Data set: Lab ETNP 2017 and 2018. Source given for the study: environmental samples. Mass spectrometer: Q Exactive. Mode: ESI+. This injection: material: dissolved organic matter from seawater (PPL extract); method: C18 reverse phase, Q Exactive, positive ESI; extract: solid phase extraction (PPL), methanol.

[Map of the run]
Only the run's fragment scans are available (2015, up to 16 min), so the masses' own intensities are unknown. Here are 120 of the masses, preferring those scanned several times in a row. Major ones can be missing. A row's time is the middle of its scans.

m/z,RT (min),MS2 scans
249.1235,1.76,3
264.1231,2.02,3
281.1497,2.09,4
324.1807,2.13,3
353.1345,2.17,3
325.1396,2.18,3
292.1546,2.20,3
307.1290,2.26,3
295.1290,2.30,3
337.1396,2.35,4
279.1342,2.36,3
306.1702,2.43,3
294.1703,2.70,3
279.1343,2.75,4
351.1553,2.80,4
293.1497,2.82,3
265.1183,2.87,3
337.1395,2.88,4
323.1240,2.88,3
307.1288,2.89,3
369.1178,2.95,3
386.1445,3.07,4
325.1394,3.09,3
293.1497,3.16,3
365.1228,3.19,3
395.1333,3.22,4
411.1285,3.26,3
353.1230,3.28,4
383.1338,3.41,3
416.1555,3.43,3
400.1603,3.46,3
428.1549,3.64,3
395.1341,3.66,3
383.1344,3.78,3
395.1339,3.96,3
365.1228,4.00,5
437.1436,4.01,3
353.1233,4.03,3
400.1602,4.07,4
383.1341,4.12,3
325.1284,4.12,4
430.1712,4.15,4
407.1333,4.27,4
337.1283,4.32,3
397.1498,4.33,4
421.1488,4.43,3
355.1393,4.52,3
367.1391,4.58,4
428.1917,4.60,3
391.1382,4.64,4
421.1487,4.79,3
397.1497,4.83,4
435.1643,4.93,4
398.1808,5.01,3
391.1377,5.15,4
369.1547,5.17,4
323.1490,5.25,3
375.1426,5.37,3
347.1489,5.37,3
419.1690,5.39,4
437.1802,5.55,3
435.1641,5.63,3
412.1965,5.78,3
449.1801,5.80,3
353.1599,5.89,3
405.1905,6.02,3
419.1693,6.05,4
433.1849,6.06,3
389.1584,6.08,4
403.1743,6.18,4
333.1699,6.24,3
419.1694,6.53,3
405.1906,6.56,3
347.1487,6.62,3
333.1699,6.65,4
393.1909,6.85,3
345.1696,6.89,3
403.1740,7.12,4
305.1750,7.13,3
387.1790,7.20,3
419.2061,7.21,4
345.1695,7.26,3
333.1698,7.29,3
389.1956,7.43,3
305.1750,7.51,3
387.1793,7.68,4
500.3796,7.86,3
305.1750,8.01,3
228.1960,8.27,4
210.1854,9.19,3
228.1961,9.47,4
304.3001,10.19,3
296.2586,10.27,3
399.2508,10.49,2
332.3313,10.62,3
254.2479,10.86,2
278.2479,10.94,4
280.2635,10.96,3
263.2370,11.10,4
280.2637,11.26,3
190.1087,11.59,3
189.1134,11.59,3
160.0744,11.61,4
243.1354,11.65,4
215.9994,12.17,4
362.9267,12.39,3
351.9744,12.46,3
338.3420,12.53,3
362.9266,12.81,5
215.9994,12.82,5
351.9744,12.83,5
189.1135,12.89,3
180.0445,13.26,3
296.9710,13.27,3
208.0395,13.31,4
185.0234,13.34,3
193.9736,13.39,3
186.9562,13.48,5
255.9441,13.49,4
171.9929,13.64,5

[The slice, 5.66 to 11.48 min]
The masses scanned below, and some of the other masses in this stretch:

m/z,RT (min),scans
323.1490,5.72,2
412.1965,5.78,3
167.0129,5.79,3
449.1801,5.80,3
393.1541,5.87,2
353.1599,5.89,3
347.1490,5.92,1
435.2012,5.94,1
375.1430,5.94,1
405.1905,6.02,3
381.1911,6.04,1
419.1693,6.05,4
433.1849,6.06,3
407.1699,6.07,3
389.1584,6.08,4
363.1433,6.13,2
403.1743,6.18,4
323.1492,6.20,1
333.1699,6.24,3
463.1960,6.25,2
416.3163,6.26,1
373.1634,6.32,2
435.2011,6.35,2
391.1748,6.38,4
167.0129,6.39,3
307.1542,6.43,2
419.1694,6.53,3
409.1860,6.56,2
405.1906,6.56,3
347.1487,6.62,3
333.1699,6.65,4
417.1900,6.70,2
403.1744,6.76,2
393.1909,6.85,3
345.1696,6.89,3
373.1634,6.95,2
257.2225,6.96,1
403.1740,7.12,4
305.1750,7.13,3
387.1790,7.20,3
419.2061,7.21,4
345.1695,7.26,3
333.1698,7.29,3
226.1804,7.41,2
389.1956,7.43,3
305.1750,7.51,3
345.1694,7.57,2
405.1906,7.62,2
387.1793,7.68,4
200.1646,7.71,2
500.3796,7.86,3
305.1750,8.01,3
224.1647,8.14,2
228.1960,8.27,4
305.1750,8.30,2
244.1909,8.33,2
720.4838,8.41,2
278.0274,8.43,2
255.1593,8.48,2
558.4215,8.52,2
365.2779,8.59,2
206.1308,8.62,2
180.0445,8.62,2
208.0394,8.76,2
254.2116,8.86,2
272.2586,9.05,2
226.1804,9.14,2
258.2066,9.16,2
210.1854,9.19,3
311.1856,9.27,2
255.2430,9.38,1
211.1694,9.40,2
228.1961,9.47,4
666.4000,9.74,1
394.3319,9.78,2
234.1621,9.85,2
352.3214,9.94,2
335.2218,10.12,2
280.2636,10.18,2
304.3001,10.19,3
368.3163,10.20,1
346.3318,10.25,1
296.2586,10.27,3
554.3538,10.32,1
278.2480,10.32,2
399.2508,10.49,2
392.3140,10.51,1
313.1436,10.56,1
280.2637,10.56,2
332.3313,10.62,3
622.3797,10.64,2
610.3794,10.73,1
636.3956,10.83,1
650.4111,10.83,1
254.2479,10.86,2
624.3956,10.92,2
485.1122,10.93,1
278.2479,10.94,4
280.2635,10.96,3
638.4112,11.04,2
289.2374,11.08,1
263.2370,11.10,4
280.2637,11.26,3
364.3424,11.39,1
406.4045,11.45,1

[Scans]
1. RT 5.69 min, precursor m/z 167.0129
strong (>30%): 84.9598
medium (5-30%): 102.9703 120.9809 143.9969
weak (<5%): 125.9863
Likely inorganic or metal-containing ion.

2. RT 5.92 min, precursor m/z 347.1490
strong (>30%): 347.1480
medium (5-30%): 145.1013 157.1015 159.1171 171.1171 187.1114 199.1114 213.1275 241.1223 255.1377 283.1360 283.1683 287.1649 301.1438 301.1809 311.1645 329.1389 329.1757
C19H23O6+; most likely C19H22O6 as [M+H]+. No structure assigned.
Candidates for C19H22O6 [M+H]+, with the chance of each:
- Gibberellic acid, C=C1CC23CC1(O)CCC2C12C=CC(O)C(C)(C(=O)O1)C2C3C(=O)O 0.08
- Ponalactone A, CC(C)C1OC(=O)C=C2C1=CC1OC(=O)C3(C)C(O)C4OC4C2(C)C13 0.06
- other 0.86
Peaks:
- m/z 145.1013 C11H13+
- m/z 157.1015 C12H13+
- m/z 159.1171 C12H15+
- m/z 171.1171 C13H15+
- m/z 187.1114 C13H15O+
- m/z 199.1114 C14H15O+
- m/z 213.1275 C15H17O+
- m/z 241.1223 C16H17O2+
- m/z 255.1377 C17H19O2+
- m/z 301.1438 C18H21O4+
- m/z 329.1389 C19H21O5+
- m/z 347.1480 precursor

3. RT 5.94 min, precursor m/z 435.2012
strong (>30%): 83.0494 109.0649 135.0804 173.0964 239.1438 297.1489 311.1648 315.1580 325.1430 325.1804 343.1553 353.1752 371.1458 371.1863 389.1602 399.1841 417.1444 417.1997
C23H31O8+; most likely C23H30O8 as [M+H]+. No structure assigned. A better scan would help confirm this.
Peaks:
- m/z 83.0494 C5H7O+
- m/z 109.0649 C7H9O+
- m/z 135.0804 C9H11O+
- m/z 173.0964 C12H13O+
- m/z 239.1438 C17H19O+
- m/z 297.1489 C19H21O3+
- m/z 311.1648 C20H23O3+
- m/z 325.1430 C20H21O4+
- m/z 325.1804 C21H25O3+
- m/z 343.1553 C20H23O5+
- m/z 353.1752 C22H25O4+
- m/z 371.1863 C22H27O5+
- m/z 389.1602 C21H25O7+

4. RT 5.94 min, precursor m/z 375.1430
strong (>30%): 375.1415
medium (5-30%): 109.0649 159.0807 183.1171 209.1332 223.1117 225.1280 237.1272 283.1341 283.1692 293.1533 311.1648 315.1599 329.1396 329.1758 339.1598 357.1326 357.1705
Neutral losses: H2O to 357.1326. Small ions: 109.0649 C7H9O+. No confident formula. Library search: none.

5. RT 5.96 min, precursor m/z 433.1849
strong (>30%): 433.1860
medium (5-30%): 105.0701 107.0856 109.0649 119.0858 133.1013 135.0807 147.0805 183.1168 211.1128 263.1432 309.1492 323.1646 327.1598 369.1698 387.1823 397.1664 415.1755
C23H29O8+; most likely C23H28O8 as [M+H]+. No structure assigned. A better scan would help confirm this.
Candidates for C23H28O8 [M+H]+, with the chance of each:
- CC1(C)OC(=O)C=CC2(C)C1CC(=O)C1(C)C2CCC2(C)C(C(=O)O)OC(=O)C3OC321 0.12
- other 0.88
Peaks:
- m/z 105.0701 C8H9+
- m/z 107.0856 C8H11+
- m/z 109.0649 C7H9O+
- m/z 119.0858 C9H11+
- m/z 133.1013 C10H13+
- m/z 135.0807 C9H11O+
- m/z 147.0805 C10H11O+
- m/z 183.1168 C14H15+
- m/z 211.1128 C15H15O+
- m/z 263.1432 C19H19O+
- m/z 309.1492 C20H21O3+
- m/z 323.1646 C21H23O3+
- m/z 327.1598 C20H23O4+
- m/z 369.1698 C22H25O5+
- m/z 415.1755 C23H27O7+
- m/z 433.1860 precursor

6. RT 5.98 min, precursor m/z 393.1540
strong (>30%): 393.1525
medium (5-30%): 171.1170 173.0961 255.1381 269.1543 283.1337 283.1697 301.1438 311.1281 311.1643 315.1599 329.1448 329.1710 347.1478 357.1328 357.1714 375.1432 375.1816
Tentative composition C20H25O8+.
Peaks:
- m/z 171.1170 C13H15+
- m/z 173.0961 C12H13O+
- m/z 255.1381 C17H19O2+
- m/z 269.1543 C18H21O2+
- m/z 283.1337 C18H19O3+
- m/z 301.1438 C18H21O4+
- m/z 311.1281 C19H19O4+
- m/z 315.1599 C19H23O4+
- m/z 357.1328 C20H21O6+
- m/z 375.1432 C20H23O7+
- m/z 393.1525 precursor

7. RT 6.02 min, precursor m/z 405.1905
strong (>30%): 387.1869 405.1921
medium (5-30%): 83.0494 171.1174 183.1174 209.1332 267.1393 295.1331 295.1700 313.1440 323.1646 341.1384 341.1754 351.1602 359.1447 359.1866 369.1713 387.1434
C22H29O7+; most likely C22H28O7 as [M+H]+. No structure assigned.
Peaks:
- m/z 83.0494 C5H7O+
- m/z 171.1174 C13H15+
- m/z 183.1174 C14H15+
- m/z 209.1332 C16H17+
- m/z 267.1393 C18H19O2+
- m/z 295.1331 C19H19O3+
- m/z 295.1700 C20H23O2+
- m/z 313.1440 C19H21O4+
- m/z 323.1646 C21H23O3+
- m/z 341.1384 C20H21O5+
- m/z 341.1754 C21H25O4+
- m/z 351.1602 C22H23O4+
- m/z 359.1866 C21H27O5+
- m/z 405.1921 precursor

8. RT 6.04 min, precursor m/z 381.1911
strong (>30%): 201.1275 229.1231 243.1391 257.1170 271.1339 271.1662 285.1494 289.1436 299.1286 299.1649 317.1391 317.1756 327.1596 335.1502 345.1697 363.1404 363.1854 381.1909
C20H29O7+; most likely C20H28O7 as [M+H]+. No structure assigned.
Peaks:
- m/z 201.1275 C14H17O+
- m/z 229.1231 C15H17O2+
- m/z 243.1391 C16H19O2+
- m/z 271.1339 C17H19O3+
- m/z 285.1494 C18H21O3+
- m/z 289.1436 C17H21O4+
- m/z 299.1286 C18H19O4+
- m/z 299.1649 C19H23O3+
- m/z 317.1391 C18H21O5+
- m/z 317.1756 C19H25O4+
- m/z 327.1596 C20H23O4+
- m/z 335.1502 C18H23O6+
- m/z 345.1697 C20H25O5+
- m/z 381.1909 precursor

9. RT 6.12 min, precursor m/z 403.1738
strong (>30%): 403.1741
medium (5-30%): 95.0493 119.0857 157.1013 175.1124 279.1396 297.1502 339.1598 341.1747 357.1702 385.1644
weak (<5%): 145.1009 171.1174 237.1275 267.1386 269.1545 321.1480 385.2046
Tentative composition C22H27O7+. A better scan would help confirm this.
Peaks:
- m/z 95.0493 C6H7O+
- m/z 119.0857 C9H11+
- m/z 145.1009 C11H13+
- m/z 157.1013 C12H13+
- m/z 171.1174 C13H15+
- m/z 175.1124 C12H15O+
- m/z 237.1275 C17H17O+
- m/z 267.1386 C18H19O2+
- m/z 269.1545 C18H21O2+
- m/z 321.1480 C21H21O3+
- m/z 339.1598 C21H23O4+
- m/z 341.1747 C21H25O4+
- m/z 357.1702 C21H25O5+
- m/z 385.1644 C22H25O6+
- m/z 403.1741 precursor

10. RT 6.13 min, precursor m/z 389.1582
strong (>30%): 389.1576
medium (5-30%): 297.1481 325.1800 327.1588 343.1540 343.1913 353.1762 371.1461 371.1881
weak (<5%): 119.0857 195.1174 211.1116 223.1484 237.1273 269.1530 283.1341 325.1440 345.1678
Tentative composition C21H25O7+. A better scan would help confirm this.
Peaks:
- m/z 119.0857 C9H11+
- m/z 195.1174 C15H15+
- m/z 211.1116 C15H15O+
- m/z 223.1484 C17H19+
- m/z 237.1273 C17H17O+
- m/z 269.1530 C18H21O2+
- m/z 283.1341 C18H19O3+
- m/z 297.1481 C19H21O3+
- m/z 325.1440 C20H21O4+
- m/z 327.1588 C20H23O4+
- m/z 343.1540 C20H23O5+
- m/z 389.1576 precursor

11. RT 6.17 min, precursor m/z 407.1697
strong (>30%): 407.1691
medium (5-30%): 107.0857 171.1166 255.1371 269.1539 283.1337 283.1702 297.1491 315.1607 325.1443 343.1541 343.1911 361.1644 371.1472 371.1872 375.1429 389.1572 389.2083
C21H27O8+; most likely C21H26O8 as [M+H]+. No structure assigned.
Peaks:
- m/z 107.0857 C8H11+
- m/z 171.1166 C13H15+
- m/z 269.1539 C18H21O2+
- m/z 283.1337 C18H19O3+
- m/z 283.1702 C19H23O2+
- m/z 297.1491 C19H21O3+
- m/z 325.1443 C20H21O4+
- m/z 343.1541 C20H23O5+
- m/z 361.1644 C20H25O6+
- m/z 407.1691 precursor

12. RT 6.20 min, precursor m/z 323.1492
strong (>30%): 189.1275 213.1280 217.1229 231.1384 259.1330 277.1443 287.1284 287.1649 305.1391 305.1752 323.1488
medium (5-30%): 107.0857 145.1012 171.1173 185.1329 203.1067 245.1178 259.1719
C17H23O6+; most likely C17H22O6 as [M+H]+. No structure assigned.
Peaks:
- m/z 107.0857 C8H11+
- m/z 145.1012 C11H13+
- m/z 171.1173 C13H15+
- m/z 185.1329 C14H17+
- m/z 189.1275 C13H17O+
- m/z 203.1067 C13H15O2+
- m/z 213.1280 C15H17O+
- m/z 217.1229 C14H17O2+
- m/z 231.1384 C15H19O2+
- m/z 245.1178 C15H17O3+
- m/z 259.1330 C16H19O3+
- m/z 277.1443 C16H21O4+
- m/z 287.1284 C17H19O4+
- m/z 305.1391 C17H21O5+
- m/z 323.1488 precursor

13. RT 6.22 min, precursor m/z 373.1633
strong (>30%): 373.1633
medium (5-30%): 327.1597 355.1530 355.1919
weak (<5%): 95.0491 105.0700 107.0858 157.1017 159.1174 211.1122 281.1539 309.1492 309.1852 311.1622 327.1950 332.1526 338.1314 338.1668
Tentative composition C19H26NaO6+. A better scan would help confirm this.
Peaks:
- m/z 95.0491 C6H7O+
- m/z 105.0700 C8H9+
- m/z 107.0858 C8H11+
- m/z 157.1017 C12H13+
- m/z 159.1174 C12H15+
- m/z 211.1122 C15H15O+
- m/z 281.1539 C19H21O2+
- m/z 311.1622 C18H24NaO3+
- m/z 355.1530 C19H24NaO5+
- m/z 373.1633 precursor

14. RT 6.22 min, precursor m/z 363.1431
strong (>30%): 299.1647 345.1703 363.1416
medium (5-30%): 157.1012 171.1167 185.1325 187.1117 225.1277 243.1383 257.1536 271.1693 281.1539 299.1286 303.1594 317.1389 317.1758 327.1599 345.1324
Neutral losses: H2O to 345.1324, CH2O2 to 317.1389, C6H8O6 to 187.1117. Small ions: 171.1167 C13H15+, 157.1012 C12H13+. No confident formula. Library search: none.

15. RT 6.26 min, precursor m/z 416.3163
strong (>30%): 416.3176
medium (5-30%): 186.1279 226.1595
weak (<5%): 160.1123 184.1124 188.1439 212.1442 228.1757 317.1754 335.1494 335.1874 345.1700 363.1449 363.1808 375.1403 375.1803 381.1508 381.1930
C26H42NO3+; most likely C26H41NO3 as [M+H]+. No structure assigned.
Peaks:
- m/z 160.1123 C11H14N+
- m/z 184.1124 C13H14N+
- m/z 186.1279 C13H16N+
- m/z 188.1439 C13H18N+
- m/z 212.1442 C15H18N+
- m/z 226.1595 C16H20N+
- m/z 228.1757 C16H22N+
- m/z 416.3176 precursor

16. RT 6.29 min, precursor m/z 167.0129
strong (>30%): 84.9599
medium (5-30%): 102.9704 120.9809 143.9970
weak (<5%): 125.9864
Likely inorganic or metal-containing ion.

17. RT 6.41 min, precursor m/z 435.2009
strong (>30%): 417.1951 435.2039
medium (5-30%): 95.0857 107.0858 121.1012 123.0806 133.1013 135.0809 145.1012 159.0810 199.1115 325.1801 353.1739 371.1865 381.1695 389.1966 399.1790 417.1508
C23H31O8+; most likely C23H30O8 as [M+H]+. No structure assigned.
Peaks:
- m/z 95.0857 C7H11+
- m/z 107.0858 C8H11+
- m/z 121.1012 C9H13+
- m/z 123.0806 C8H11O+
- m/z 133.1013 C10H13+
- m/z 135.0809 C9H11O+
- m/z 145.1012 C11H13+
- m/z 159.0810 C11H11O+
- m/z 199.1115 C14H15O+
- m/z 325.1801 C21H25O3+
- m/z 371.1865 C22H27O5+
- m/z 381.1695 C23H25O5+
- m/z 389.1966 C22H29O6+
- m/z 435.2039 precursor

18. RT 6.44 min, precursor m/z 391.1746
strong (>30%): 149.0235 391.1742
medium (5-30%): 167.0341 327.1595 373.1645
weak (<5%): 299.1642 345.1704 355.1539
C21H27O7+; most likely C21H26O7 as [M+H]+. No structure assigned.
Peaks:
- m/z 149.0235 C8H5O3+
- m/z 167.0341 C8H7O4+
- m/z 327.1595 C20H23O4+
- m/z 345.1704 C20H25O5+
- m/z 355.1539 C21H23O5+
- m/z 373.1645 C21H25O6+
- m/z 391.1742 precursor

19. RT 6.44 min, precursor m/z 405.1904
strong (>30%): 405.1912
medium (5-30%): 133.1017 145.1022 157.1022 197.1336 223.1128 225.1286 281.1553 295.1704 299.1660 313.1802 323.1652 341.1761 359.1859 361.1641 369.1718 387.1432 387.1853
C22H29O7+; most likely C22H28O7 as [M+H]+. No structure assigned.
Peaks:
- m/z 133.1017 C10H13+
- m/z 145.1022 C11H13+
- m/z 157.1022 C12H13+
- m/z 197.1336 C15H17+
- m/z 223.1128 C16H15O+
- m/z 225.1286 C16H17O+
- m/z 295.1704 C20H23O2+
- m/z 313.1802 C20H25O3+
- m/z 323.1652 C21H23O3+
- m/z 341.1761 C21H25O4+
- m/z 359.1859 C21H27O5+
- m/z 361.1641 C20H25O6+
- m/z 405.1912 precursor

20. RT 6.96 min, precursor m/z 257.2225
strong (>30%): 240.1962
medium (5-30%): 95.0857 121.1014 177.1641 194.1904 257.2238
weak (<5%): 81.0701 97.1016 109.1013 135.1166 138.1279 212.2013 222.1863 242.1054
C14H29N2O2+; most likely C14H28N2O2 as [M+H]+. No structure assigned.
Candidates, with the chance of each:
- tetradecanediamide, NC(=O)CCCCCCCCCCCCC(N)=O as [M+H]+ 0.44
- 13-cyanotridecanoic acid, N#CCCCCCCCCCCCCC(=O)O as [M+NH4]+ 0.07
- other 0.49
Peaks:
- m/z 81.0701 C6H9+
- m/z 95.0857 C7H11+
- m/z 121.1014 C9H13+
- m/z 177.1641 C13H21+
- m/z 194.1904 C13H24N+
- m/z 240.1962 C14H26NO2+
- m/z 257.2238 precursor

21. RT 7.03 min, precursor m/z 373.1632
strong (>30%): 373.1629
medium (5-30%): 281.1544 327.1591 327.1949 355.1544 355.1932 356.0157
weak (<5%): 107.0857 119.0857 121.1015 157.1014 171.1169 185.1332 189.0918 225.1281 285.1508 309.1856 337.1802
Ion formula C21H25O6+; adduct and structure open. May be an in-source fragment.
Peaks:
- m/z 107.0857 C8H11+
- m/z 119.0857 C9H11+
- m/z 121.1015 C9H13+
- m/z 157.1014 C12H13+
- m/z 171.1169 C13H15+
- m/z 185.1332 C14H17+
- m/z 189.0918 C12H13O2+
- m/z 225.1281 C16H17O+
- m/z 281.1544 C19H21O2+
- m/z 327.1591 C20H23O4+
- m/z 355.1544 C21H23O5+
- m/z 373.1629 precursor

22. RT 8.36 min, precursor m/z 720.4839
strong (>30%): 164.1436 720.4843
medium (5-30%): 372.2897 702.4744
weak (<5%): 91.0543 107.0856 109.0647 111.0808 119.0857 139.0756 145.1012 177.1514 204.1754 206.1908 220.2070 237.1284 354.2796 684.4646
C44H66NO7+; most likely C44H65NO7 as [M+H]+. No structure assigned.
Candidates for C44H65NO7 [M+H]+, with the chance of each:
- C=C1CCCC2=NCC(C)C(C)CC23CCC(C2(C)C=C(C)C(=O)O2)=C(C)C3C=C(C)C(O)CC2OC3(CCC4(OC(CCC4(C)O)C1)O3)CC2C 0.48
- other 0.52
Peaks:
- m/z 107.0856 C8H11+
- m/z 111.0808 C7H11O+
- m/z 119.0857 C9H11+
- m/z 139.0756 C8H11O2+
- m/z 164.1436 C11H18N+
- m/z 204.1754 C14H22N+
- m/z 206.1908 C14H24N+
- m/z 354.2796 C24H36NO+
- m/z 372.2897 C24H38NO2+
- m/z 684.4646 C44H62NO5+
- m/z 702.4744 C44H64NO6+
- m/z 720.4843 precursor

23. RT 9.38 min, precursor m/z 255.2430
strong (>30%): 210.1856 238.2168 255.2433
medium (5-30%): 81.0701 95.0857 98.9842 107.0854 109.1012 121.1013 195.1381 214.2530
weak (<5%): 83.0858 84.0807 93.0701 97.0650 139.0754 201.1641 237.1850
Ion formula C15H31N2O+; adduct and structure open.
Peaks:
- m/z 81.0701 C6H9+
- m/z 83.0858 C6H11+
- m/z 84.0807 C5H10N+
- m/z 93.0701 C7H9+
- m/z 95.0857 C7H11+
- m/z 97.0650 C6H9O+
- m/z 107.0854 C8H11+
- m/z 109.1012 C8H13+
- m/z 121.1013 C9H13+
- m/z 210.1856 C13H24NO+
- m/z 238.2168 C15H28NO+
- m/z 255.2433 precursor

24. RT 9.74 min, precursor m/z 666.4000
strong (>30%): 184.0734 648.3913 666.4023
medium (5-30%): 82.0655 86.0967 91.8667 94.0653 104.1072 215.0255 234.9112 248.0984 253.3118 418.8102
Formula only (level 4): ion C39H56NO8+; adduct uncertain.
Peaks:
- m/z 82.0655 C5H8N+
- m/z 86.0967 C5H12N+
- m/z 94.0653 C6H8N+
- m/z 104.1072 C5H14NO+
- m/z 648.3913 C39H54NO7+
- m/z 666.4023 precursor

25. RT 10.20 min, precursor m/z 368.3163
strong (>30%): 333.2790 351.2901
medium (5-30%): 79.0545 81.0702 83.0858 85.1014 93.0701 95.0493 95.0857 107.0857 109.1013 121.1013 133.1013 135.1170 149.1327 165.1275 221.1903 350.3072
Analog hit: 5-(1,2,4a,5-tetramethyl-7-oxo-3,4,8,8a-tetrahydro-2H-naphthalen-1-yl)-3-methylpentanoic acid | CC1=CC(=O)CC2C1(C)CCC(C)C2(C)CCC(C)CC(=O)O | [M+NH4]+ | delta +30.0470 | +C2H6. That gives C22H38O3 ([M+NH4]+). The link is tentative.
Peaks:
- m/z 79.0545 C6H7+
- m/z 81.0702 C6H9+
- m/z 83.0858 C6H11+
- m/z 85.1014 C6H13+
- m/z 93.0701 C7H9+
- m/z 95.0857 C7H11+
- m/z 107.0857 C8H11+
- m/z 109.1013 C8H13+
- m/z 121.1013 C9H13+
- m/z 133.1013 C10H13+
- m/z 135.1170 C10H15+
- m/z 149.1327 C11H17+
- m/z 165.1275 C11H17O+
- m/z 221.1903 C15H25O+
- m/z 333.2790 C22H37O2+
- m/z 351.2901 C22H39O3+

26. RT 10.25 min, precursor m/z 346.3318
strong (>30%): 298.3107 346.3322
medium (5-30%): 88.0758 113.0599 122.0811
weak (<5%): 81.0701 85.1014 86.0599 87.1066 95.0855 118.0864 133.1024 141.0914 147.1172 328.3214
Ion formula C20H44NO3+; adduct and structure open.
Candidates for C20H44NO3 [M]+, with the chance of each:
- CCCCCCCCCCCCCCCC[N+](O)(CCO)CCO (in silico) 0.18
- other 0.82
Peaks:
- m/z 85.1014 C6H13+
- m/z 88.0758 C4H10NO+
- m/z 113.0599 C6H9O2+
- m/z 118.0864 C5H12NO2+
- m/z 122.0811 C4H12NO3+
- m/z 141.0914 C8H13O2+
- m/z 298.3107 C19H40NO+
- m/z 328.3214 C20H42NO2+
- m/z 346.3322 precursor

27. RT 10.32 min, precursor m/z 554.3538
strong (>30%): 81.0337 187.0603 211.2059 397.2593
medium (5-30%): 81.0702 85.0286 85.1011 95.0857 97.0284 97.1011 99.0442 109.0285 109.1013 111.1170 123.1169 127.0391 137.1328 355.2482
C26H52NO11+; most likely C26H48O11 as [M+NH4]+. No structure assigned.
Peaks:
- m/z 81.0337 C5H5O+
- m/z 81.0702 C6H9+
- m/z 85.0286 C4H5O2+
- m/z 85.1011 C6H13+
- m/z 95.0857 C7H11+
- m/z 97.0284 C5H5O2+
- m/z 97.1011 C7H13+
- m/z 99.0442 C5H7O2+
- m/z 109.0285 C6H5O2+
- m/z 109.1013 C8H13+
- m/z 111.1170 C8H15+
- m/z 123.1169 C9H15+
- m/z 127.0391 C6H7O3+
- m/z 137.1328 C10H17+
- m/z 187.0603 C8H11O5+
- m/z 211.2059 C14H27O+

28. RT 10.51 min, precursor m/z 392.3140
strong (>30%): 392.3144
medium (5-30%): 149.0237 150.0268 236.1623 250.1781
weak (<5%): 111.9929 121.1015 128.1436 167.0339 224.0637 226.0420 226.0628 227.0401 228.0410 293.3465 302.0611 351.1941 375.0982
Ion formula C22H43NNaO3+; adduct and structure open. This ion alone may not settle the call.
Peaks:
- m/z 128.1436 C8H18N+
- m/z 236.1623 C12H23NNaO2+
- m/z 250.1781 C13H25NNaO2+
- m/z 392.3144 precursor

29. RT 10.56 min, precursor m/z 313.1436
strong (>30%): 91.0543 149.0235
Ion formula C19H21O4+; adduct and structure open.
Peaks:
- m/z 91.0543 C7H7+
- m/z 149.0235 C8H5O3+

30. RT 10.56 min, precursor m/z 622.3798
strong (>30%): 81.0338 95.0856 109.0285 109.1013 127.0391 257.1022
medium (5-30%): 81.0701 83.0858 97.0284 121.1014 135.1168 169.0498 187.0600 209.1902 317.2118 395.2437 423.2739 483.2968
C30H56NO12+; most likely C30H52O12 as [M+NH4]+. No structure assigned.
Peaks:
- m/z 81.0338 C5H5O+
- m/z 81.0701 C6H9+
- m/z 83.0858 C6H11+
- m/z 95.0856 C7H11+
- m/z 97.0284 C5H5O2+
- m/z 109.0285 C6H5O2+
- m/z 109.1013 C8H13+
- m/z 121.1014 C9H13+
- m/z 127.0391 C6H7O3+
- m/z 135.1168 C10H15+
- m/z 169.0498 C8H9O4+
- m/z 187.0600 C8H11O5+
- m/z 209.1902 C14H25O+
- m/z 257.1022 C12H17O6+
- m/z 317.2118 C20H29O3+

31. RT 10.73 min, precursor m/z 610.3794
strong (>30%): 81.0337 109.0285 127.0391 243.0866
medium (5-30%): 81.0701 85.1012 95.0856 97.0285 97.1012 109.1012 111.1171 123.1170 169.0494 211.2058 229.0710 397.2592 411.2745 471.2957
C29H56NO12+; most likely C29H52O12 as [M+NH4]+. No structure assigned. Likely class: Saccharolipids.
Peaks:
- m/z 81.0337 C5H5O+
- m/z 81.0701 C6H9+
- m/z 85.1012 C6H13+
- m/z 95.0856 C7H11+
- m/z 97.0285 C5H5O2+
- m/z 97.1012 C7H13+
- m/z 109.0285 C6H5O2+
- m/z 109.1012 C8H13+
- m/z 111.1171 C8H15+
- m/z 123.1170 C9H15+
- m/z 127.0391 C6H7O3+
- m/z 169.0494 C8H9O4+
- m/z 211.2058 C14H27O+
- m/z 229.0710 C10H13O6+
- m/z 243.0866 C11H15O6+

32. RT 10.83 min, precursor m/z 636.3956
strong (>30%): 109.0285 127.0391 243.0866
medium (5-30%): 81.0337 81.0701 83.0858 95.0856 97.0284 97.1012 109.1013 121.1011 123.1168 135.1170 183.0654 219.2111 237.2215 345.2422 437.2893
C31H58NO12+; most likely C31H54O12 as [M+NH4]+. No structure assigned.
Peaks:
- m/z 81.0337 C5H5O+
- m/z 81.0701 C6H9+
- m/z 83.0858 C6H11+
- m/z 95.0856 C7H11+
- m/z 97.0284 C5H5O2+
- m/z 97.1012 C7H13+
- m/z 109.0285 C6H5O2+
- m/z 109.1013 C8H13+
- m/z 121.1011 C9H13+
- m/z 123.1168 C9H15+
- m/z 127.0391 C6H7O3+
- m/z 135.1170 C10H15+
- m/z 183.0654 C9H11O4+
- m/z 219.2111 C16H27+
- m/z 237.2215 C16H29O+
- m/z 243.0866 C11H15O6+
- m/z 345.2422 C22H33O3+

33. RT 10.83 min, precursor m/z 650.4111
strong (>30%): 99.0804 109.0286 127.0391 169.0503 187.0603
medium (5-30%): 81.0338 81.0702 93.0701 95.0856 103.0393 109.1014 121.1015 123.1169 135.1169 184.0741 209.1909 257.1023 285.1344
C32H60NO12+; most likely C32H56O12 as [M+NH4]+. No structure assigned.
Peaks:
- m/z 81.0338 C5H5O+
- m/z 81.0702 C6H9+
- m/z 93.0701 C7H9+
- m/z 95.0856 C7H11+
- m/z 99.0804 C6H11O+
- m/z 103.0393 C4H7O3+
- m/z 109.0286 C6H5O2+
- m/z 109.1014 C8H13+
- m/z 121.1015 C9H13+
- m/z 123.1169 C9H15+
- m/z 127.0391 C6H7O3+
- m/z 135.1169 C10H15+
- m/z 169.0503 C8H9O4+
- m/z 187.0603 C8H11O5+
- m/z 209.1909 C14H25O+
- m/z 257.1023 C12H17O6+
- m/z 285.1344 C14H21O6+

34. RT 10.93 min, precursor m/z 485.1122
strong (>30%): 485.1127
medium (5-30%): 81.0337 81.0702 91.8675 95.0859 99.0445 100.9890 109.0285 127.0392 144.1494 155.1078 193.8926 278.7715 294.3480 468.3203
Ion formula C23H21F3N2NaO3S+; adduct and structure open. This ion alone may not settle the call.
Peaks:
- m/z 81.0702 C6H9+
- m/z 95.0859 C7H11+
- m/z 99.0445 C5H7O2+
- m/z 109.0285 C6H5O2+
- m/z 155.1078 C9H15O2+
- m/z 485.1127 precursor

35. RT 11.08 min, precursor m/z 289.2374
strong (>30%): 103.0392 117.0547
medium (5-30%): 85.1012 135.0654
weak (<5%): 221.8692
C16H33O4+; most likely C16H32O4 as [M+H]+. No structure assigned.
Peaks:
- m/z 85.1012 C6H13+
- m/z 103.0392 C4H7O3+
- m/z 117.0547 C5H9O3+
- m/z 135.0654 C5H11O4+

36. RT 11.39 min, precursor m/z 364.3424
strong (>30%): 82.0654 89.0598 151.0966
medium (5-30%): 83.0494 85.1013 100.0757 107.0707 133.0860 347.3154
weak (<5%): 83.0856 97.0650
Ion formula C20H46NO4+; adduct and structure open. Likely class: Organooxygen compounds.
Peaks:
- m/z 83.0494 C5H7O+
- m/z 83.0856 C6H11+
- m/z 85.1013 C6H13+
- m/z 107.0707 C4H11O3+
- m/z 151.0966 C6H15O4+
- m/z 347.3154 C20H43O4+

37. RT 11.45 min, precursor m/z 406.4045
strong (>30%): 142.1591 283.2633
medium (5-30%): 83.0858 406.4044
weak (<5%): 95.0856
Ion formula C27H52NO+; adduct and structure open.
Peaks:
- m/z 83.0858 C6H11+
- m/z 142.1591 C9H20N+
- m/z 406.4044 precursor

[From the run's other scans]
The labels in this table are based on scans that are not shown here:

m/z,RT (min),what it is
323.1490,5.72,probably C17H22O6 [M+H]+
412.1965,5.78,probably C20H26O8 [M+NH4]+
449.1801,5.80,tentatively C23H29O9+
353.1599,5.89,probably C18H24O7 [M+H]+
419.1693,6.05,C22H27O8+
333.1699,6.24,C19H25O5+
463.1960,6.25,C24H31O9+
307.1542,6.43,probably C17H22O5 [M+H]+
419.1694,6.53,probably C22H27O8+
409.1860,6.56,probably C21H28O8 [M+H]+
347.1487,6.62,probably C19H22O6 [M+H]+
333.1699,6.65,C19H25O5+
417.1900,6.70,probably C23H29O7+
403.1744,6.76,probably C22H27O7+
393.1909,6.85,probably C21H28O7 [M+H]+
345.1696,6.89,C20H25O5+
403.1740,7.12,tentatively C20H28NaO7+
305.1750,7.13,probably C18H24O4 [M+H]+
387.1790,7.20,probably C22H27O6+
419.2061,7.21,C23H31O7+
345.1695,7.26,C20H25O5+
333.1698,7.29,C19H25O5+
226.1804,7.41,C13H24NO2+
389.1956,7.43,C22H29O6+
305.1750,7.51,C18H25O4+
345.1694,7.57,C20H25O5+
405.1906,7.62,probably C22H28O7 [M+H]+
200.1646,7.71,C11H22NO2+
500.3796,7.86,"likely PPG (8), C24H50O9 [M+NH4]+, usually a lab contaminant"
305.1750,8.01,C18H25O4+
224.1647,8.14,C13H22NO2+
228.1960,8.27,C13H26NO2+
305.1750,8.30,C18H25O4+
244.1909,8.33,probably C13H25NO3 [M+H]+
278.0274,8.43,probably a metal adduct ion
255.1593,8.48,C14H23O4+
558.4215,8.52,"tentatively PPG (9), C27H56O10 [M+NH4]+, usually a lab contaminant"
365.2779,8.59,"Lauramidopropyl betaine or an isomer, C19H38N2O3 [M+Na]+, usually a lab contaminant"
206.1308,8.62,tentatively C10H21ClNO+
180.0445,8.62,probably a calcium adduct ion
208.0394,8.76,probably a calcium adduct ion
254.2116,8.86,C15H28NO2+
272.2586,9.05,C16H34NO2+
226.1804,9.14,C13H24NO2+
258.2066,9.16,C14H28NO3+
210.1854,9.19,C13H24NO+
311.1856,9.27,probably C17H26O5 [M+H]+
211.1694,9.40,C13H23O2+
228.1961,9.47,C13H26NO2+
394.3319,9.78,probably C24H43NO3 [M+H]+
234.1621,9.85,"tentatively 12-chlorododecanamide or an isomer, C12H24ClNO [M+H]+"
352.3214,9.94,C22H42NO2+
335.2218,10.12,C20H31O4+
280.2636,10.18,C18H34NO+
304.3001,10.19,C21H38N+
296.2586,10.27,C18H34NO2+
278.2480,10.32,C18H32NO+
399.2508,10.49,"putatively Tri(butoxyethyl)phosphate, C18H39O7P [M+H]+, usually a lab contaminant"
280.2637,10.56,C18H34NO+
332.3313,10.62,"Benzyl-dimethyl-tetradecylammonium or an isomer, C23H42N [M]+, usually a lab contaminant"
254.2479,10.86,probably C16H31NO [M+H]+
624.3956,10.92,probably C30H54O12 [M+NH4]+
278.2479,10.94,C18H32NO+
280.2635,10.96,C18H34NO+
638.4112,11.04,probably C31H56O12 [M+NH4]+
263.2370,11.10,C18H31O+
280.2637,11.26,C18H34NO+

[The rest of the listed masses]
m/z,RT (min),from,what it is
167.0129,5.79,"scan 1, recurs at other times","probably an inorganic or metal-containing ion (perhaps background, or a peak's tail)"
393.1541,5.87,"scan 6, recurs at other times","tentatively C20H25O8+ (perhaps background, or a peak's tail)"
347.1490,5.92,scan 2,probably C19H22O6 [M+H]+
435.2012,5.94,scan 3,probably C23H30O8 [M+H]+
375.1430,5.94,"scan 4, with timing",probably [M+Na]+ of the molecule that gives 353.1599 (C18H24O7)
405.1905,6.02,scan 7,probably C22H28O7 [M+H]+
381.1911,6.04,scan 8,probably C20H28O7 [M+H]+
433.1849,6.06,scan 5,probably C23H28O8 [M+H]+
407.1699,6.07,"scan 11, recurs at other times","probably C21H26O8 [M+H]+ (perhaps background, or a peak's tail)"
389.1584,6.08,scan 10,tentatively C21H25O7+
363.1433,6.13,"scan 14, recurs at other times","no label (perhaps background, or a peak's tail)"
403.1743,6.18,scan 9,tentatively C22H27O7+
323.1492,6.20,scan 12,probably C17H22O6 [M+H]+
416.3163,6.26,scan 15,probably C26H41NO3 [M+H]+
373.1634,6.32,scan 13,tentatively C19H26NaO6+
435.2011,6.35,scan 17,probably C23H30O8 [M+H]+
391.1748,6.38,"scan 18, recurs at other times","probably C21H26O7 [M+H]+ (perhaps background, or a peak's tail)"
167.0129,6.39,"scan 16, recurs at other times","probably an inorganic or metal-containing ion (perhaps background, or a peak's tail)"
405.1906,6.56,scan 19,probably C22H28O7 [M+H]+
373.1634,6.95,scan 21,probably C21H25O6+
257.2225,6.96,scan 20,probably C14H28N2O2 [M+H]+
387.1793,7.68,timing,probably [M+H-H2O]+ of the molecule that gives 405.1906 (C22H28O7)
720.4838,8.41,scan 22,probably C44H65NO7 [M+H]+
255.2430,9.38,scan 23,C15H31N2O+
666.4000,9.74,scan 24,C39H56NO8+
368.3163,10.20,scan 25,probably C22H38O3 [M+NH4]+
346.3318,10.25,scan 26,C20H44NO3+
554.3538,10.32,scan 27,probably C26H48O11 [M+NH4]+
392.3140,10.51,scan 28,probably C22H43NNaO3+
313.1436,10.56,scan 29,C19H21O4+
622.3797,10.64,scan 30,probably C30H52O12 [M+NH4]+
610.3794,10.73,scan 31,probably C29H52O12 [M+NH4]+
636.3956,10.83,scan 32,probably C31H54O12 [M+NH4]+
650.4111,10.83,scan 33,probably C32H56O12 [M+NH4]+
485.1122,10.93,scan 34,probably C23H21F3N2NaO3S+
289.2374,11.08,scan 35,probably C16H32O4 [M+H]+
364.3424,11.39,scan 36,C20H46NO4+
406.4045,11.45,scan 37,C27H52NO+

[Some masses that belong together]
- At 5.89 min, 2 masses probably come from one molecule, C18H24O7: 353.1599 [M+H]+ and 375.1430 [M+Na]+.
- At 7.62 min, 2 masses probably come from one molecule, C22H28O7: 405.1906 [M+H]+ and 387.1793 [M+H-H2O]+.